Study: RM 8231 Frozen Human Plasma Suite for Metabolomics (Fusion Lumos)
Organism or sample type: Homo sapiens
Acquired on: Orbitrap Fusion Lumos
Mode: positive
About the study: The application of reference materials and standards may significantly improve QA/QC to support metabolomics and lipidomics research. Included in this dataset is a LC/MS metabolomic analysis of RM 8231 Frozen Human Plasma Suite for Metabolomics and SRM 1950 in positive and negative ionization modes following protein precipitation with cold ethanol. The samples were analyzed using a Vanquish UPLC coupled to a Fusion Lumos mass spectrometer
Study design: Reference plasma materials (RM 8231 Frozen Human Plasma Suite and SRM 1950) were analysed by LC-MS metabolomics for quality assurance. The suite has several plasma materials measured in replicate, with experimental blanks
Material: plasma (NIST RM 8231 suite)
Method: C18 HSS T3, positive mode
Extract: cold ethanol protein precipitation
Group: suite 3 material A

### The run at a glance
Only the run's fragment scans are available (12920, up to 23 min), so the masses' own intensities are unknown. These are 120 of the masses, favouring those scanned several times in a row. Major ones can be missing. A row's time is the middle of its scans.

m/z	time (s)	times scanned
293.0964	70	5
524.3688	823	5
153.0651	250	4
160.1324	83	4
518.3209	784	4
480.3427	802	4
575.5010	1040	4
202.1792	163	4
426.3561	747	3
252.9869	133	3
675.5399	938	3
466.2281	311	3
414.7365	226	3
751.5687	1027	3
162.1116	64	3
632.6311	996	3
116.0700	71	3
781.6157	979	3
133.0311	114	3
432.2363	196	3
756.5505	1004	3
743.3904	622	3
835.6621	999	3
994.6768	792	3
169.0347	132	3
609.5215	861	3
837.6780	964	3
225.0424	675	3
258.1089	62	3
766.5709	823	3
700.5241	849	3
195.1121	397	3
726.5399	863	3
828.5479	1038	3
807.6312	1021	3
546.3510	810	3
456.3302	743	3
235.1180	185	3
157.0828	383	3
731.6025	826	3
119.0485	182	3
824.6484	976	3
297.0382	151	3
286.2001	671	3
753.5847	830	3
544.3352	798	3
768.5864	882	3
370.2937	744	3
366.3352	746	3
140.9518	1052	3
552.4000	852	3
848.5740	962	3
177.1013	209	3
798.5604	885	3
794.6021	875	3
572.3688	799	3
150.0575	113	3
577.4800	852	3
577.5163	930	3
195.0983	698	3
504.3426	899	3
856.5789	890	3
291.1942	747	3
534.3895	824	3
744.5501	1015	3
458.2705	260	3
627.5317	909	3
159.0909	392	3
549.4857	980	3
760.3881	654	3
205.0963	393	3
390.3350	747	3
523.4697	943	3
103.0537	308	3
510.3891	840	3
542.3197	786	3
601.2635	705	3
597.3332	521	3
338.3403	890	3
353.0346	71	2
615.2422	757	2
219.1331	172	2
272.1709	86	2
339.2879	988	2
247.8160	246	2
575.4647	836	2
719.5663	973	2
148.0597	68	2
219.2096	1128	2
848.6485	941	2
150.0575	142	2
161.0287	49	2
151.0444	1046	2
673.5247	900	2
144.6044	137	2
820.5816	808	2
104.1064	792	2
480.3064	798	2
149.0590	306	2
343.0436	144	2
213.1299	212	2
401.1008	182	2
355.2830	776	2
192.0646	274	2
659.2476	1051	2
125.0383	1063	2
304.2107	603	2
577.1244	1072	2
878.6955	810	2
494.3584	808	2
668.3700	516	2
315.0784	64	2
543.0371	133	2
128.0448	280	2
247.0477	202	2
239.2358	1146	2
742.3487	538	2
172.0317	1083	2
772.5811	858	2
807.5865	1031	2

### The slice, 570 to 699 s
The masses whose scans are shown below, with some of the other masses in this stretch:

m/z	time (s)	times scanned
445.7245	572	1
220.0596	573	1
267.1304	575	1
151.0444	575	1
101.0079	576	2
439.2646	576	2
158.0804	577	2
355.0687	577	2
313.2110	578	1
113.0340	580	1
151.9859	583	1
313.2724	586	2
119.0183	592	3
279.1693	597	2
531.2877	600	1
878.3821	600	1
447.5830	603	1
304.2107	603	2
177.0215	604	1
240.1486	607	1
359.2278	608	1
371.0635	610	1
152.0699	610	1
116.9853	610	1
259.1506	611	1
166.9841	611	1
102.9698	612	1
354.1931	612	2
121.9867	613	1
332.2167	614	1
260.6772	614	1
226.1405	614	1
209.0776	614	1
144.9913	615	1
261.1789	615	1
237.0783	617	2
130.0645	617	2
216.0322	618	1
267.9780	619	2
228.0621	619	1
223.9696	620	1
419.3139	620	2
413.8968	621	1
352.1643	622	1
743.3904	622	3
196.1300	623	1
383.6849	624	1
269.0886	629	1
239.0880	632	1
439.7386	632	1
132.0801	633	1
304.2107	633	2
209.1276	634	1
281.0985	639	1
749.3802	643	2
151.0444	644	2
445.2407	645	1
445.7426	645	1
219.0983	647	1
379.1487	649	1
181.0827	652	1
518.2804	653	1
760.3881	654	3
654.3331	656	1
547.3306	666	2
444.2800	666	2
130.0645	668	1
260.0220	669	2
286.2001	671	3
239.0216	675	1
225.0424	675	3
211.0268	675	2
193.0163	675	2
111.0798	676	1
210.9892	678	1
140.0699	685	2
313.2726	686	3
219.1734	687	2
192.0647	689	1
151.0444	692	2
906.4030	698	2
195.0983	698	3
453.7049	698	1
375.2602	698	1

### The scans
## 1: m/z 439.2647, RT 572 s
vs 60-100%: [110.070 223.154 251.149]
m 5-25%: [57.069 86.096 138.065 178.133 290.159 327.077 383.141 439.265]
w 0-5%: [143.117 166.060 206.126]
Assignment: Likely formula C20H34N6O5 ([M+H]+, ion C20H35N6O5+). Likely class: Polypeptides.
Peak formulas, by exact mass: 57.069 C4H9+; 86.096 C5H12N+; 110.070 C5H8N3+; 138.065 C6H8N3O+; 178.133 C10H16N3+; 223.154 C11H19N4O+; 251.149 C12H19N4O2+ (C8H16N2O3 lost); 290.159 C14H20N5O2+ (C6H15NO3 lost); 439.265 C20H35N6O5+ (precursor)

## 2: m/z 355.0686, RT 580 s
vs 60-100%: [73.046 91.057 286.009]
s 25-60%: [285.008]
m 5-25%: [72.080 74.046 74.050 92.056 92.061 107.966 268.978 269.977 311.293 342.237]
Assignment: Reads as metal adduct ion. A better scan would help confirm this.

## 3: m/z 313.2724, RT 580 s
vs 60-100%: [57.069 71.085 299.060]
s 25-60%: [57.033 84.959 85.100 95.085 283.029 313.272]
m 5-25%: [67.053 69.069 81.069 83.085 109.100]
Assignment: Tentatively the lipid MG 16:0 (C19H38O4, [M+H-H2O]+).
Peak formulas, by exact mass: 57.033 C3H5O+; 57.069 C4H9+; 67.053 C5H7+; 69.069 C5H9+; 71.085 C5H11+; 81.069 C6H9+; 83.085 C6H11+; 85.100 C6H13+; 95.085 C7H11+; 109.100 C8H13+; 313.272 C19H37O3+ (precursor)

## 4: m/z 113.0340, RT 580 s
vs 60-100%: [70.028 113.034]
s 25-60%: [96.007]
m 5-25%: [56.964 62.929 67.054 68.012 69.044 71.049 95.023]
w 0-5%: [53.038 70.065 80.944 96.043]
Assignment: Tentatively Uracil, O=c1cc[nH]c(=O)[nH]1 (C4H4N2O2, [M+H]+). Likely class: Diazines.
Peak formulas, by exact mass: 68.012 C3H2NO+ (CH3NO lost); 69.044 C3H5N2+ (CO2 lost); 70.028 C3H4NO+ (HNCO lost); 95.023 C4H3N2O+ (H2O lost); 96.007 C4H2NO2+ (NH3 lost); 113.034 C4H5N2O2+ (precursor)
Chance of each structure for C4H4N2O2 [M+H]+: Uracil, O=c1cc[nH]c(=O)[nH]1, p=0.61; something else, p=0.39

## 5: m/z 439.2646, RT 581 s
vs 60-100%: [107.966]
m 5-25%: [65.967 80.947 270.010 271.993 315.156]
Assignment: The ion is C20H35N6O5+. A better scan would help confirm this. Some main peaks are unassigned, so the spectrum may be mixed.

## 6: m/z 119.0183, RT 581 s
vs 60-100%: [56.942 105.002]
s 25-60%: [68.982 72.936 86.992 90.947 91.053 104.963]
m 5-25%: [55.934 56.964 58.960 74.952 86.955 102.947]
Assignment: Reads as inorganic or metal-containing ion.

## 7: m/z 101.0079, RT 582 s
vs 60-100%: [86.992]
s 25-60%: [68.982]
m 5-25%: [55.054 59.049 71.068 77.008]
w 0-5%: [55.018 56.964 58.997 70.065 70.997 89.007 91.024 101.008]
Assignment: Probably not a sample metabolite as such: magnesium adduct ion, MgC2H5O3+.

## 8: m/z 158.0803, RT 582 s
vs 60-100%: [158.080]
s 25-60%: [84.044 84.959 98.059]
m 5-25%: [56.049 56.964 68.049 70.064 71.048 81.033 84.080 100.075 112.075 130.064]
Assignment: Likely formula C7H11NO3 ([M+H]+, ion C7H12NO3+).
Peak formulas, by exact mass: 56.049 C3H6N+ (C4H6O3 lost); 68.049 C4H6N+ (C3H6O3 lost); 70.064 C4H8N+ (C3H4O3 lost); 71.048 C4H7O+ (C3H5NO2 lost); 81.033 C5H5O+ (C2H7NO2 lost); 84.044 C4H6NO+ (C3H6O2 lost); 84.080 C5H10N+ (C2H2O3 lost); 98.059 C5H8NO+ (C2H4O2 lost); 100.075 C5H10NO+ (C2H2O2 lost); 112.075 C6H10NO+ (CH2O2 lost); 158.080 C7H12NO3+ (precursor)

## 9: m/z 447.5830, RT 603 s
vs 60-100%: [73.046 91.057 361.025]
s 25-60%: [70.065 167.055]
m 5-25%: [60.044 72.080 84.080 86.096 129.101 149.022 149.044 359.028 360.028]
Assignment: By mass alone: 149.044 C5H9O5+, 129.101 C6H13N2O+, 86.096 C5H12N+, 84.080 C5H10N+, 72.080 C4H10N+, 70.065 C4H8N+, 60.044 C2H6NO+. Possible markers: 86.096 (leucine or isoleucine immonium), 84.080 (lysine or pipecolate immonium), 70.065 (proline immonium). No confident formula. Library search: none.

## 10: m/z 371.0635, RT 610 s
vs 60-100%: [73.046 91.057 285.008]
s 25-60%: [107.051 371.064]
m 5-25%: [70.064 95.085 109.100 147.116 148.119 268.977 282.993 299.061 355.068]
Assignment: Reads as siloxane background ion.

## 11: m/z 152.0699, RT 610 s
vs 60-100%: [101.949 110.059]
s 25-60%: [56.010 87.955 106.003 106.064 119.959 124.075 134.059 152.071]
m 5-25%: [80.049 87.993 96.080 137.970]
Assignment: Neutral losses: H2O to 134.059, CO to 124.075, C2H2O to 110.059, CH2O2 to 106.064. By mass alone: 124.075 C7H10NO+, 110.059 C6H8NO+, 106.064 C7H8N+, 96.080 C6H10N+, 80.049 C5H6N+. No confident formula. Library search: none.

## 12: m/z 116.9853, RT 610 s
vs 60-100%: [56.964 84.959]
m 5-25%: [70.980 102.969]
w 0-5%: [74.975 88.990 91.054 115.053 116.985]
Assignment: Reads as inorganic or metal-containing ion.

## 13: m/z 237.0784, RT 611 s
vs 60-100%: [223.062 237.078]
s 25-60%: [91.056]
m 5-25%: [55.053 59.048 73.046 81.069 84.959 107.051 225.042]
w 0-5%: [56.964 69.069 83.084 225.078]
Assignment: Reads as siloxane background ion.

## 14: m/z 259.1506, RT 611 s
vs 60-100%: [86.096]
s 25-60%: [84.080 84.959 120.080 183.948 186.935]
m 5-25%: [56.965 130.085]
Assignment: By mass alone: 120.080 C8H10N+, 86.096 C5H12N+, 84.080 C5H10N+. Possible markers: 120.080 (phenylalanine immonium), 86.096 (leucine or isoleucine immonium), 84.080 (lysine or pipecolate immonium). No confident formula. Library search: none.

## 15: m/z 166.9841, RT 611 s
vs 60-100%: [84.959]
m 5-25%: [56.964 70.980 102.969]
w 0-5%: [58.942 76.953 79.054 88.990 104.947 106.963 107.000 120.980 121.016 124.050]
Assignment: Reads as inorganic or metal-containing ion.

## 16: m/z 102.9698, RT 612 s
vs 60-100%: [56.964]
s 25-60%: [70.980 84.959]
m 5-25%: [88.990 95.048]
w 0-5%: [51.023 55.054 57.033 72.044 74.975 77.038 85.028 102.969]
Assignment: Probably not a sample metabolite as such: calcium adduct ion, CaCH3O3+.

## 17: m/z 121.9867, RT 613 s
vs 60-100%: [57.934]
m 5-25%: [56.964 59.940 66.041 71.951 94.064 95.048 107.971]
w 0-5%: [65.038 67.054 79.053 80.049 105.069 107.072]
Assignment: No confident formula. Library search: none.

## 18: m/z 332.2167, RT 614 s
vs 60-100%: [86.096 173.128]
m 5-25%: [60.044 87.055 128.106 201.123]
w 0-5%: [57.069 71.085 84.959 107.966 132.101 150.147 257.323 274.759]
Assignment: Likely formula C15H29N3O5 ([M+H]+, ion C15H30N3O5+). Likely class: Carboxylic acids and derivatives.
Peak formulas, by exact mass: 57.069 C4H9+; 60.044 C2H6NO+; 86.096 C5H12N+; 87.055 C3H7N2O+; 128.106 C7H14NO+; 173.128 C8H17N2O2+ (C7H13NO3 lost)
Chance of each structure for C15H29N3O5 [M+H]+: Ser-Ile-Ile, CCC(C)C(NC(=O)C(NC(=O)C(N)CO)C(C)CC)C(=O)O, p=0.16; Ser-Ile-Leu, CCC(C)C(NC(=O)C(N)CO)C(=O)NC(CC(C)C)C(=O)O, p=0.10; Ser-Leu-Leu, CC(C)CC(NC(=O)C(CC(C)C)NC(=O)C(N)CO)C(=O)O, p=0.04; Ser-Leu-Ile, CCC(C)C(NC(=O)C(CC(C)C)NC(=O)C(N)CO)C(=O)O, p=0.04; something else, p=0.66

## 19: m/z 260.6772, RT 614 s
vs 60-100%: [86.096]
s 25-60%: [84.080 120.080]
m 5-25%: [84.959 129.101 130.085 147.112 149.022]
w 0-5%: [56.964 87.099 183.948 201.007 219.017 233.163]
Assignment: No confident formula. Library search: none.

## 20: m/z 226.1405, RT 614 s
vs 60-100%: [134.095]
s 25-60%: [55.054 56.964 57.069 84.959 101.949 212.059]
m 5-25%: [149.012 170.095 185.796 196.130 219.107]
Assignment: Neutral losses: CH2O to 196.130. By mass alone: 57.069 C4H9+, 55.054 C4H7+. No confident formula. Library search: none.

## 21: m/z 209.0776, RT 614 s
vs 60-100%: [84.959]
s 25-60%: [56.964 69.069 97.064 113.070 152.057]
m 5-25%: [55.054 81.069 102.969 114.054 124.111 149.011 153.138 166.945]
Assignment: Best ion formula, uncertain: C9H14NaO4+. This ion alone may not settle the call. Some main peaks are unassigned, so the spectrum may be mixed.

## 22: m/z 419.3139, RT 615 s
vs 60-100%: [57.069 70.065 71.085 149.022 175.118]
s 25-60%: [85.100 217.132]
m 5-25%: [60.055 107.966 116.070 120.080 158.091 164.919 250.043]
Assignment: By mass alone: 158.091 C6H12N3O2+, 120.080 C8H10N+, 116.070 C5H10NO2+, 85.100 C6H13+, 71.085 C5H11+, 70.065 C4H8N+, 57.069 C4H9+. Possible markers: 120.080 (phenylalanine immonium), 70.065 (proline immonium). No confident formula. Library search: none.

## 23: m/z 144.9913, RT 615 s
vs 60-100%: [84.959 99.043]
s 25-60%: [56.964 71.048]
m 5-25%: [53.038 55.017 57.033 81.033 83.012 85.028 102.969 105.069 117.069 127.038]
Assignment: By mass alone: 83.012 C4H3O2+. No confident formula. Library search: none.

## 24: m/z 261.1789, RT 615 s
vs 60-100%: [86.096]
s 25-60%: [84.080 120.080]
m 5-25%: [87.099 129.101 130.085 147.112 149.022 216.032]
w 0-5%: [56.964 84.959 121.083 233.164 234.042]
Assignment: Best ion formula, uncertain: C12H25N2O4+.
Peak formulas, by exact mass: 84.080 C5H10N+ (C7H15NO4 lost); 86.096 C5H12N+ (C7H13NO4 lost); 120.080 C8H10N+; 129.101 C6H13N2O+ (C6H12O3 lost); 130.085 C6H12NO2+ (C6H13NO2 lost); 147.112 C6H15N2O2+ (C6H10O2 lost)

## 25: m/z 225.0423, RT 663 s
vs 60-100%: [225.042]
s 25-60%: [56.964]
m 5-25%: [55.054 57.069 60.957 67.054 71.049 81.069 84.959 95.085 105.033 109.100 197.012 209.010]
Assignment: Probably not a sample metabolite as such: calcium adduct ion, CaC9H13O4+. A better scan would help confirm this.

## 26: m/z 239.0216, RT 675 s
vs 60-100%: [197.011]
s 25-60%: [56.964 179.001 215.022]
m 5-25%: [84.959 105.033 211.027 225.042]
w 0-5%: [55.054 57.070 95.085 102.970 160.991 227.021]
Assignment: Reads as metal adduct ion.

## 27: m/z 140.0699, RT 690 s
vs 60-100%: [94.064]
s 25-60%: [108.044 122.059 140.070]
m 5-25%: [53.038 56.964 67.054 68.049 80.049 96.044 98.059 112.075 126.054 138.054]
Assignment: The ion is C7H10NO2+.
Peak formulas, by exact mass: 53.038 C4H5+ (C3H5NO2 lost); 67.054 C5H7+ (C2H3NO2 lost); 68.049 C4H6N+ (C3H4O2 lost); 80.049 C5H6N+ (C2H4O2 lost); 94.064 C6H8N+ (CH2O2 lost); 96.044 C5H6NO+ (C2H4O lost); 98.059 C5H8NO+ (C2H2O lost); 108.044 C6H6NO+ (CH4O lost); 112.075 C6H10NO+ (CO lost); 122.059 C7H8NO+ (H2O lost); 126.054 C6H8NO2+ (CH2 lost); 140.070 C7H10NO2+ (precursor)
Chance of each structure: deferiprone, Cc1c(O)c(=O)ccn1C as [M+H]+, p=0.07; 5-(hydroxymethyl)-1-methylpyrrole-2-carbaldehyde, Cn1c(C=O)ccc1CO as [M+H]+, p=0.06; 1,4-dimethylpyridin-1-ium-2,3-diol, Cc1cc[n+](C)c(O)c1O as [M+H]+, p=0.03; something else, p=0.84

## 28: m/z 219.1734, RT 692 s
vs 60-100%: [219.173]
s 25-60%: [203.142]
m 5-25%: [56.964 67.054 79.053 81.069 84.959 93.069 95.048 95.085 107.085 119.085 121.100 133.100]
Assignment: The ion is C15H23O+.
Peak formulas, by exact mass: 67.054 C5H7+ (C10H16O lost); 79.053 C6H7+ (C9H16O lost); 81.069 C6H9+ (C9H14O lost); 93.069 C7H9+ (C8H14O lost); 95.048 C6H7O+ (C9H16 lost); 95.085 C7H11+ (C8H12O lost); 107.085 C8H11+ (C7H12O lost); 119.085 C9H11+ (C6H12O lost); 121.100 C9H13+ (C6H10O lost); 133.100 C10H13+ (C5H10O lost); 203.142 C14H19O+ (CH4 lost); 219.173 C15H23O+ (precursor)
Chance of each structure for C15H24O2 [M+H-H2O]+: 3,5-Di-tert-butyl-4-hydroxybenzyl alcohol, CC(C)(C)c1cc(CO)cc(C(C)(C)C)c1O, p=0.28; something else, p=0.72

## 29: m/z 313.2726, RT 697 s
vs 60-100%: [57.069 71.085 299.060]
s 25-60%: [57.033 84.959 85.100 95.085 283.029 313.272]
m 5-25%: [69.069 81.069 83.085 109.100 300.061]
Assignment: Tentatively the lipid MG 16:0 (C19H38O4, [M+H-H2O]+).
Peak formulas, by exact mass: 57.033 C3H5O+; 57.069 C4H9+; 69.069 C5H9+; 71.085 C5H11+; 81.069 C6H9+; 83.085 C6H11+; 85.100 C6H13+; 95.085 C7H11+; 109.100 C8H13+; 313.272 C19H37O3+ (precursor)

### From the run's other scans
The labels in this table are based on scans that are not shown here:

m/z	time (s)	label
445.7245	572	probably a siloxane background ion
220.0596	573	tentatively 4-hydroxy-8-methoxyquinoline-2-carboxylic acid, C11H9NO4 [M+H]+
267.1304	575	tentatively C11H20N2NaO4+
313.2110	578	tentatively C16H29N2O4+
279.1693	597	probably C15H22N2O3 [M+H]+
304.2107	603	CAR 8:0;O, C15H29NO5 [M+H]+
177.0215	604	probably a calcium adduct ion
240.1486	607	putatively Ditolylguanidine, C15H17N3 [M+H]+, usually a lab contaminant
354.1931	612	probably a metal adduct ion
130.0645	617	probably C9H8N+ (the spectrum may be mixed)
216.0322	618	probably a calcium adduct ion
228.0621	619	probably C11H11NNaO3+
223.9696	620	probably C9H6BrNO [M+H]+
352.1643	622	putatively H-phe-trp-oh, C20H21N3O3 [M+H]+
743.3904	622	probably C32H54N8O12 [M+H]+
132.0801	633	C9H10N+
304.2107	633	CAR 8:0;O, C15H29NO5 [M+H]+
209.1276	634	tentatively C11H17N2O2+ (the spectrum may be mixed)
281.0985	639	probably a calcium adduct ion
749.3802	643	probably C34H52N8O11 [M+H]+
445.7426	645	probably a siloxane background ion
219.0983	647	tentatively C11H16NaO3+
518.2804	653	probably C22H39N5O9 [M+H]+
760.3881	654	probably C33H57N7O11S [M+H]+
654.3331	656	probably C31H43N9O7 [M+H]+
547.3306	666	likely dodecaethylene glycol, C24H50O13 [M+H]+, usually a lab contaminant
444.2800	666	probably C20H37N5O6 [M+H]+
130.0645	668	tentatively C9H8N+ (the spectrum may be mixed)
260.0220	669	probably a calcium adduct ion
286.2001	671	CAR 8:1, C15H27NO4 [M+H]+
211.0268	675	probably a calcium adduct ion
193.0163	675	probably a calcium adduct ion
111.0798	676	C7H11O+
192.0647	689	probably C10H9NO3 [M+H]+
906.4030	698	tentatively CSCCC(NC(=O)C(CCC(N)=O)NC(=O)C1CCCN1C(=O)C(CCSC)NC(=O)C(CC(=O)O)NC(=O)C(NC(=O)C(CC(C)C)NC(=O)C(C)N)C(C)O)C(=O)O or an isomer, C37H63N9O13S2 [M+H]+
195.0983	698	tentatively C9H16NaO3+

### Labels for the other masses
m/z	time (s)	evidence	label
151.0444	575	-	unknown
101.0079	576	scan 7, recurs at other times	probably a magnesium adduct ion (perhaps background, or a peak's tail)
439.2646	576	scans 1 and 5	probably C20H34N6O5 [M+H]+
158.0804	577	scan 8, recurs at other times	probably C7H11NO3 [M+H]+ (perhaps background, or a peak's tail)
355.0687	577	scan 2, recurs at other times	probably a metal adduct ion (perhaps background, or a peak's tail)
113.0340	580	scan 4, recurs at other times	tentatively Uracil, C4H4N2O2 [M+H]+ (perhaps background, or a peak's tail)
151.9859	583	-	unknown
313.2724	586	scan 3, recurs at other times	tentatively MG 16:0, C19H38O4 [M+H-H2O]+ (perhaps background, or a peak's tail)
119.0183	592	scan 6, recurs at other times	probably an inorganic or metal-containing ion (perhaps background, or a peak's tail)
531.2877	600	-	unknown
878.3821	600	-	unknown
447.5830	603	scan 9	unknown
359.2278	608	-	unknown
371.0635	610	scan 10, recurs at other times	probably a siloxane background ion (perhaps background, or a peak's tail)
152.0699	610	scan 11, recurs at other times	unknown (perhaps background, or a peak's tail)
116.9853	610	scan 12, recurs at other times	probably an inorganic or metal-containing ion (perhaps background, or a peak's tail)
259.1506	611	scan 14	unknown
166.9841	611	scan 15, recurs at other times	probably an inorganic or metal-containing ion (perhaps background, or a peak's tail)
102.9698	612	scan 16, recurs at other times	probably a calcium adduct ion (perhaps background, or a peak's tail)
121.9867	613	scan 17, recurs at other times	unknown (perhaps background, or a peak's tail)
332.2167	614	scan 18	probably C15H29N3O5 [M+H]+
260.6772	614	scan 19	unknown
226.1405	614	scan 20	unknown
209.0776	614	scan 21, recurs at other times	tentatively C9H14NaO4+ (the spectrum may be mixed) (perhaps background, or a peak's tail)
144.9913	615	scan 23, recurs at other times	unknown (perhaps background, or a peak's tail)
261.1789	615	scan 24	tentatively C12H25N2O4+
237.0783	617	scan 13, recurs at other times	probably a siloxane background ion (perhaps background, or a peak's tail)
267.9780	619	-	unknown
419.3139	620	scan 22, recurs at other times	unknown (perhaps background, or a peak's tail)
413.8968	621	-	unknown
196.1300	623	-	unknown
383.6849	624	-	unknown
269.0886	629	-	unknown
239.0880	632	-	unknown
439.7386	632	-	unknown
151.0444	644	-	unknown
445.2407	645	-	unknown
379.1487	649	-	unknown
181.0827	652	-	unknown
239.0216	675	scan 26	probably a metal adduct ion
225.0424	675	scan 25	probably a calcium adduct ion
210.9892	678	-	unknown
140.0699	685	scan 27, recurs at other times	C7H10NO2+ (perhaps background, or a peak's tail)
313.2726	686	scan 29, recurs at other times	tentatively MG 16:0, C19H38O4 [M+H-H2O]+ (perhaps background, or a peak's tail)
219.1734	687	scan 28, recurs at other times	C15H23O+ (perhaps background, or a peak's tail)
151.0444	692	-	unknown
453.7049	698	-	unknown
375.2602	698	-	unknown